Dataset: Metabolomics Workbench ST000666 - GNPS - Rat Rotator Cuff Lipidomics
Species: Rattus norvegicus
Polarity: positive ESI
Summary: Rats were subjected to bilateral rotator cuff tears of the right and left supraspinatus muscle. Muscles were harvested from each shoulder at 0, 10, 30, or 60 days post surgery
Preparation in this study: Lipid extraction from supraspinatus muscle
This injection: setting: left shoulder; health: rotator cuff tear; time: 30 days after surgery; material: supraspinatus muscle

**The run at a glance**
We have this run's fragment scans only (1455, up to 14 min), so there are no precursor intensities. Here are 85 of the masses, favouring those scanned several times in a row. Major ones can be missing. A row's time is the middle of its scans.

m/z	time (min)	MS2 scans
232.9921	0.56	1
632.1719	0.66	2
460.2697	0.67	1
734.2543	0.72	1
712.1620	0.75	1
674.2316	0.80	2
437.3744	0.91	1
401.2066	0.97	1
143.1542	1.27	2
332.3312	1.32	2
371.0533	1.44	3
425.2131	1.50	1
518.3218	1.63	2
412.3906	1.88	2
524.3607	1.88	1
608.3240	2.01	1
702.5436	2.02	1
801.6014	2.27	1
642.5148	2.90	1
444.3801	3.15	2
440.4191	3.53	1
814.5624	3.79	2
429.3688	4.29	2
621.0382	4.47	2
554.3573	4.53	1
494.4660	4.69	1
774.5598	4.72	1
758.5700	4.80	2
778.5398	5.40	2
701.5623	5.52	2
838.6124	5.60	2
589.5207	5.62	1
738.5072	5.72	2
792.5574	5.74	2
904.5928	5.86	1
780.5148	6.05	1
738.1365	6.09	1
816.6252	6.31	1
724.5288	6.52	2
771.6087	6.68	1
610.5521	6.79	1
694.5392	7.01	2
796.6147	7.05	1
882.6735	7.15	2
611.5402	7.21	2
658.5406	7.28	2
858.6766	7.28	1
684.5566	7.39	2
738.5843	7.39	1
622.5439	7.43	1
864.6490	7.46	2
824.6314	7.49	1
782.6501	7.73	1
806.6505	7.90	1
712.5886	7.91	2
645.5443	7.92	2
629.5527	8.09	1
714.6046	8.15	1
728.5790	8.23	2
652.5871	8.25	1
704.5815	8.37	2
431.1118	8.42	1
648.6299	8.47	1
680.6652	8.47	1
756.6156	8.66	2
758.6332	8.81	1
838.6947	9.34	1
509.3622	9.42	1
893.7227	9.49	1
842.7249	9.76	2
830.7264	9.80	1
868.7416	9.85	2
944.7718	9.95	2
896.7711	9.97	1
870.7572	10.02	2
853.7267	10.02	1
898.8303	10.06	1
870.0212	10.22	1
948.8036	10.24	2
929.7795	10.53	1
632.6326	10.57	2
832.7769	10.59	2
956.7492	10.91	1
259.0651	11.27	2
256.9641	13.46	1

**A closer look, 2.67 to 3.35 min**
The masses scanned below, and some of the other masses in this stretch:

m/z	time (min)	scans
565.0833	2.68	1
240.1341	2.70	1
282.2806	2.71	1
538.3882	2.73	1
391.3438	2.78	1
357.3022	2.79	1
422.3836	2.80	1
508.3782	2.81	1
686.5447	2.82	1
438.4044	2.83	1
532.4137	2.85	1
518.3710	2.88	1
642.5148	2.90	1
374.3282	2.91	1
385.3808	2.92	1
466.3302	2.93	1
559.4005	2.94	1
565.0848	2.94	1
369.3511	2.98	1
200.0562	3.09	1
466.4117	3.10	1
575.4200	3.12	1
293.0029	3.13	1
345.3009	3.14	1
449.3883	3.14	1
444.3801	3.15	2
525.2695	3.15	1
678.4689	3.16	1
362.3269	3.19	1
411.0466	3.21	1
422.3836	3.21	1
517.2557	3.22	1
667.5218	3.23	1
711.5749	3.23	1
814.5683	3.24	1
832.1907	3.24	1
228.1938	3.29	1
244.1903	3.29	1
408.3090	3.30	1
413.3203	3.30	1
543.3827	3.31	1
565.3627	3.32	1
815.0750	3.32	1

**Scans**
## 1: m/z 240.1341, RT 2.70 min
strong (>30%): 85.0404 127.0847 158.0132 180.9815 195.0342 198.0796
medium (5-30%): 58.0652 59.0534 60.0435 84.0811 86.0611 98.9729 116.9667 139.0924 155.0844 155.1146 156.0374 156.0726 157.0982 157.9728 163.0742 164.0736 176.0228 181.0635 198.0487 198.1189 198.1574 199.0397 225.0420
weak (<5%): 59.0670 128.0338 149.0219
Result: Low-mass fragments fit 85.0404 C3H5N2O+, 84.0811 C5H10N+, 58.0652 C3H8N+.

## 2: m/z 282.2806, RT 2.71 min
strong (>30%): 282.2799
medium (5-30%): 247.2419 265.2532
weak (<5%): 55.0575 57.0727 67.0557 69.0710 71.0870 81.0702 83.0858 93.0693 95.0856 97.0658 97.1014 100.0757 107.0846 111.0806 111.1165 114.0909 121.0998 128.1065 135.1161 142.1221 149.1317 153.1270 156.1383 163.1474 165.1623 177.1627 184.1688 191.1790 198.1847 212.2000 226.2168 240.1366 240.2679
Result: Ion formula C18H36NO+; adduct and structure open. Likely class: Fatty Acyls.
Assigned peaks:
81.0702 = C6H9+
83.0858 = C6H11+
93.0693 = C7H9+
95.0856 = C7H11+
97.0658 = C6H9O+
97.1014 = C7H13+
100.0757 = C5H10NO+
111.0806 = C7H11O+
111.1165 = C8H15+
114.0909 = C6H12NO+
128.1065 = C7H14NO+
135.1161 = C10H15+
142.1221 = C8H16NO+
149.1317 = C11H17+
153.1270 = C10H17O+
156.1383 = C9H18NO+
198.1847 = C12H24NO+ loss of C6H12
212.2000 = C13H26NO+ loss of C5H10
226.2168 = C14H28NO+ loss of C4H8
240.2679 = C16H34N+ loss of C2H2O
247.2419 = C18H31+ loss of H2O + NH3
265.2532 = C18H33O+ loss of NH3
282.2799 = C18H36NO+ precursor

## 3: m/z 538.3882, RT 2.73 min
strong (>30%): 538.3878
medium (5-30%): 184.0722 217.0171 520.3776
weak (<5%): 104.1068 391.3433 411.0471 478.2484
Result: Lipid: LPC 19:0 (C27H56NO7P, [M+H]+).
Assigned peaks:
104.1068 = C5H14NO+
520.3776 = C27H55NO6P+ loss of H2O
538.3878 = C27H57NO7P+ precursor

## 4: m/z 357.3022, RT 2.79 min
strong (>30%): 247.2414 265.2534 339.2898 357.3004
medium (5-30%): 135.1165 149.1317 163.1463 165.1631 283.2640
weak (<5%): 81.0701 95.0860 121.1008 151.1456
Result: Ion formula C21H41O4+; adduct and structure open. Likely class: Glycerolipids.
Assigned peaks:
81.0701 = C6H9+
95.0860 = C7H11+
121.1008 = C9H13+
135.1165 = C10H15+
149.1317 = C11H17+
165.1631 = C12H21+
247.2414 = C18H31+
265.2534 = C18H33O+ loss of C3H8O3
283.2640 = C18H35O2+ loss of C3H6O2
339.2898 = C21H39O3+ loss of H2O
357.3004 = C21H41O4+ precursor

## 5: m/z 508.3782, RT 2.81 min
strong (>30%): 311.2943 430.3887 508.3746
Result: Tentative formulas, best first: C26H55NO6P+, score 0.57. Top candidate: [M+H]+ of C26H54NO6P.

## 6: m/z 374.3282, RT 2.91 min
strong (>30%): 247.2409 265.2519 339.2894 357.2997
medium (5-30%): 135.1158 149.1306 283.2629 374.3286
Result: [M+NH4]+ of MG 18:1, C21H40O4.
Assigned peaks:
265.2519 = C18H33O+
283.2629 = C18H35O2+ loss of C3H9NO2
339.2894 = C21H39O3+ loss of H2O + NH3
357.2997 = C21H41O4+ loss of NH3
374.3286 = C21H44NO4+ precursor

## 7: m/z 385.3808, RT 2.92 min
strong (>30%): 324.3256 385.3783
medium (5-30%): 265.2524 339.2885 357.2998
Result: C23H49N2O2+; most likely C23H48N2O2 as [M+H]+. No structure assigned.
Assigned peaks:
324.3256 = C21H42NO+ loss of C2H7NO
385.3783 = C23H49N2O2+ precursor
Candidates for C23H48N2O2 [M+H]+, with the chance of each:
N,N-dimethyl-3-(octadecanoylamino)propan-1-amine oxide, CCCCCCCCCCCCCCCCCC(=O)NCCC[N+](C)(C)[O-], p=0.48
CC(C)CCCCCCCCCCCCCCC(=O)NCCC[N+](C)(C)[O-], p=0.05
something else, p=0.47

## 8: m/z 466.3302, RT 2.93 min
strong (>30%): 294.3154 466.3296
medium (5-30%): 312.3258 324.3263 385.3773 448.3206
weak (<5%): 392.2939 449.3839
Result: C23H49NO6P+; most likely C23H48NO6P as [M+H]+. No structure assigned.
Assigned peaks:
294.3154 = C20H40N+
312.3258 = C20H42NO+
324.3263 = C21H42NO+
392.2939 = C20H43NO4P+ loss of C3H6O2
448.3206 = C23H47NO5P+ loss of H2O
466.3296 = C23H49NO6P+ precursor

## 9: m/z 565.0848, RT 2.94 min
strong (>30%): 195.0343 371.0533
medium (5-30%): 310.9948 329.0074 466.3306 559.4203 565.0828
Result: Tentative formulas, best first: C16H27N2O16P2+, score 0.27.

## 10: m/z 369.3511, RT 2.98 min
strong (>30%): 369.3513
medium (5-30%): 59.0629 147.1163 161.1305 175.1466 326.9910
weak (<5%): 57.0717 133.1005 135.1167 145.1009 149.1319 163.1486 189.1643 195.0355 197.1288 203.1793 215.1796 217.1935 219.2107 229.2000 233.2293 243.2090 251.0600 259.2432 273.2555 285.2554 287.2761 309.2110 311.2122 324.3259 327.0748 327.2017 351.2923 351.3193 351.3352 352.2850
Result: Ion formula probably C27H45+.

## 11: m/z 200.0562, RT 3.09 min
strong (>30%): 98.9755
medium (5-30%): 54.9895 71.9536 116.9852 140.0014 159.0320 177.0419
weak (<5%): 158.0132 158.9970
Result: Probably not a sample metabolite as such: calcium adduct ion, CaC5H15NO3Na+.

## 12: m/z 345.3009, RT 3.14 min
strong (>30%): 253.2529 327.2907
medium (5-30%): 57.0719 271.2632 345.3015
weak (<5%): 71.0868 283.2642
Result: Ion formula C20H41O4+; adduct and structure open. Likely class: Glycerolipids.
Assigned peaks:
253.2529 = C17H33O+ loss of C3H8O3
271.2632 = C17H35O2+ loss of C3H6O2
283.2642 = C18H35O2+ loss of C2H6O2
327.2907 = C20H39O3+ loss of H2O
345.3015 = C20H41O4+ precursor

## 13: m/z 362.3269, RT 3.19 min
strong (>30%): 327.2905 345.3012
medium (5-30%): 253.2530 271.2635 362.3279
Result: Likely the lipid MG 17:0 (C20H40O4, [M+NH4]+).
Assigned peaks:
253.2530 = C17H33O+
271.2635 = C17H35O2+ loss of C3H9NO2
327.2905 = C20H39O3+ loss of H2O + NH3
345.3012 = C20H41O4+ loss of NH3
362.3279 = C20H44NO4+ precursor

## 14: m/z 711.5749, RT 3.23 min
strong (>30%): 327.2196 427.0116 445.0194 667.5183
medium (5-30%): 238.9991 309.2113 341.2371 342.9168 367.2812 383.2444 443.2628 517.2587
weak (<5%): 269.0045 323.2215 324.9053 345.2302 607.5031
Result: Ion formula C40H80NaO8+; adduct and structure open. Another ion of the same compound would help confirm this.

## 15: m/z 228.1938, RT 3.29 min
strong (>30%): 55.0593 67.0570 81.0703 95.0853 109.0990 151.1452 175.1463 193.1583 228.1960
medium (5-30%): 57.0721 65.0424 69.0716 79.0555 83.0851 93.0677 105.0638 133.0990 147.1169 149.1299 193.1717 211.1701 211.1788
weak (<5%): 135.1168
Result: Low-mass fragments fit 95.0853 C7H11+, 83.0851 C6H11+.

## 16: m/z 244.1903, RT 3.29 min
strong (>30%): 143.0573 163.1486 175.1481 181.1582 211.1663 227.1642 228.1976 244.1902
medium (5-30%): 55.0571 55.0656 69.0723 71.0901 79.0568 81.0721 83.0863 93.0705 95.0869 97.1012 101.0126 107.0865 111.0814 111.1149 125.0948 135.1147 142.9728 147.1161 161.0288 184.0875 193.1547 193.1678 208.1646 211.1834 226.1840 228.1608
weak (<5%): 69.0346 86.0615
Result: Ion formula probably C13H26NO3+.

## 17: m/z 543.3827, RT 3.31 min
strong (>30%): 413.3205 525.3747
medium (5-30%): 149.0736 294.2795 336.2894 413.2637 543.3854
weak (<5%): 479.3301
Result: C29H55N2O5S+; most likely C29H54N2O5S as [M+H]+. No structure assigned.
Assigned peaks:
149.0736 = C5H13N2OS+
294.2795 = C19H36NO+
336.2894 = C21H38NO2+
413.3205 = C23H45N2O2S+
479.3301 = C27H47N2O3S+
525.3747 = C29H53N2O4S+ loss of H2O
543.3854 = C29H55N2O5S+ precursor
Candidates for C29H54N2O5S [M+H]+, with the chance of each:
CCCCCCCCC=CCCCCCCCC(=O)SCCNC(=O)CCNC(=O)C(O)C(C)(C)CO (in silico), p=0.17
something else, p=0.83

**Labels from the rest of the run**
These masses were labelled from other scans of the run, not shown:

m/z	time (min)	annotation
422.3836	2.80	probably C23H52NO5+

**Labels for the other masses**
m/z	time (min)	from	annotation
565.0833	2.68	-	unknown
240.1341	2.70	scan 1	unknown
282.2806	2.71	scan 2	C18H36NO+
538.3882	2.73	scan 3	LPC 19:0, C27H56NO7P [M+H]+
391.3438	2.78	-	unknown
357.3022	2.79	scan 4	C21H41O4+
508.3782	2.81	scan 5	unknown
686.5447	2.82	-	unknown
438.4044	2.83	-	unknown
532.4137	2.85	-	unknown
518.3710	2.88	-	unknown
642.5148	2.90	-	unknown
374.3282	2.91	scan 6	MG 18:1, C21H40O4 [M+NH4]+
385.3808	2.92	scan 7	probably C23H48N2O2 [M+H]+
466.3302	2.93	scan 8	probably C23H48NO6P [M+H]+
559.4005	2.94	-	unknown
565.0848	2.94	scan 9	unknown
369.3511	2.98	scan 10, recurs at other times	tentatively C27H45+ (perhaps background, or a peak's tail)
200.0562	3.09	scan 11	probably a calcium adduct ion
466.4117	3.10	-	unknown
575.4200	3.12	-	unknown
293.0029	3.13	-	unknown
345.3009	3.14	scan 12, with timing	probably [M+H]+ of the molecule that gives 362.3269 (likely MG 17:0)
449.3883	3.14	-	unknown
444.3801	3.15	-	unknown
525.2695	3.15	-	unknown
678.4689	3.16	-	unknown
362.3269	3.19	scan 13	likely MG 17:0, C20H40O4 [M+NH4]+
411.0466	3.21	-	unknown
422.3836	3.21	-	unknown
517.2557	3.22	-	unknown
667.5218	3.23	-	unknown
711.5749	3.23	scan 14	probably C40H80NaO8+
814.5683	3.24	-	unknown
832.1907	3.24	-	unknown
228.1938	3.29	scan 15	unknown
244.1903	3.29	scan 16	tentatively C13H26NO3+
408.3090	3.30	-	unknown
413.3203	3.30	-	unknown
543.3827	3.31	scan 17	probably C29H54N2O5S [M+H]+
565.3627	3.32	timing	probably [M+Na]+ of the molecule that gives 543.3827 (C29H54N2O5S)
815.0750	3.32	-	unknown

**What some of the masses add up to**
- At 3.19 min, 2 masses probably come from one molecule, likely MG 17:0 (C20H40O4): 362.3269 [M+NH4]+ and 345.3009 [M+H]+.
- At 3.31 min, 2 masses probably come from one molecule, C29H54N2O5S: 543.3827 [M+H]+ and 565.3627 [M+Na]+.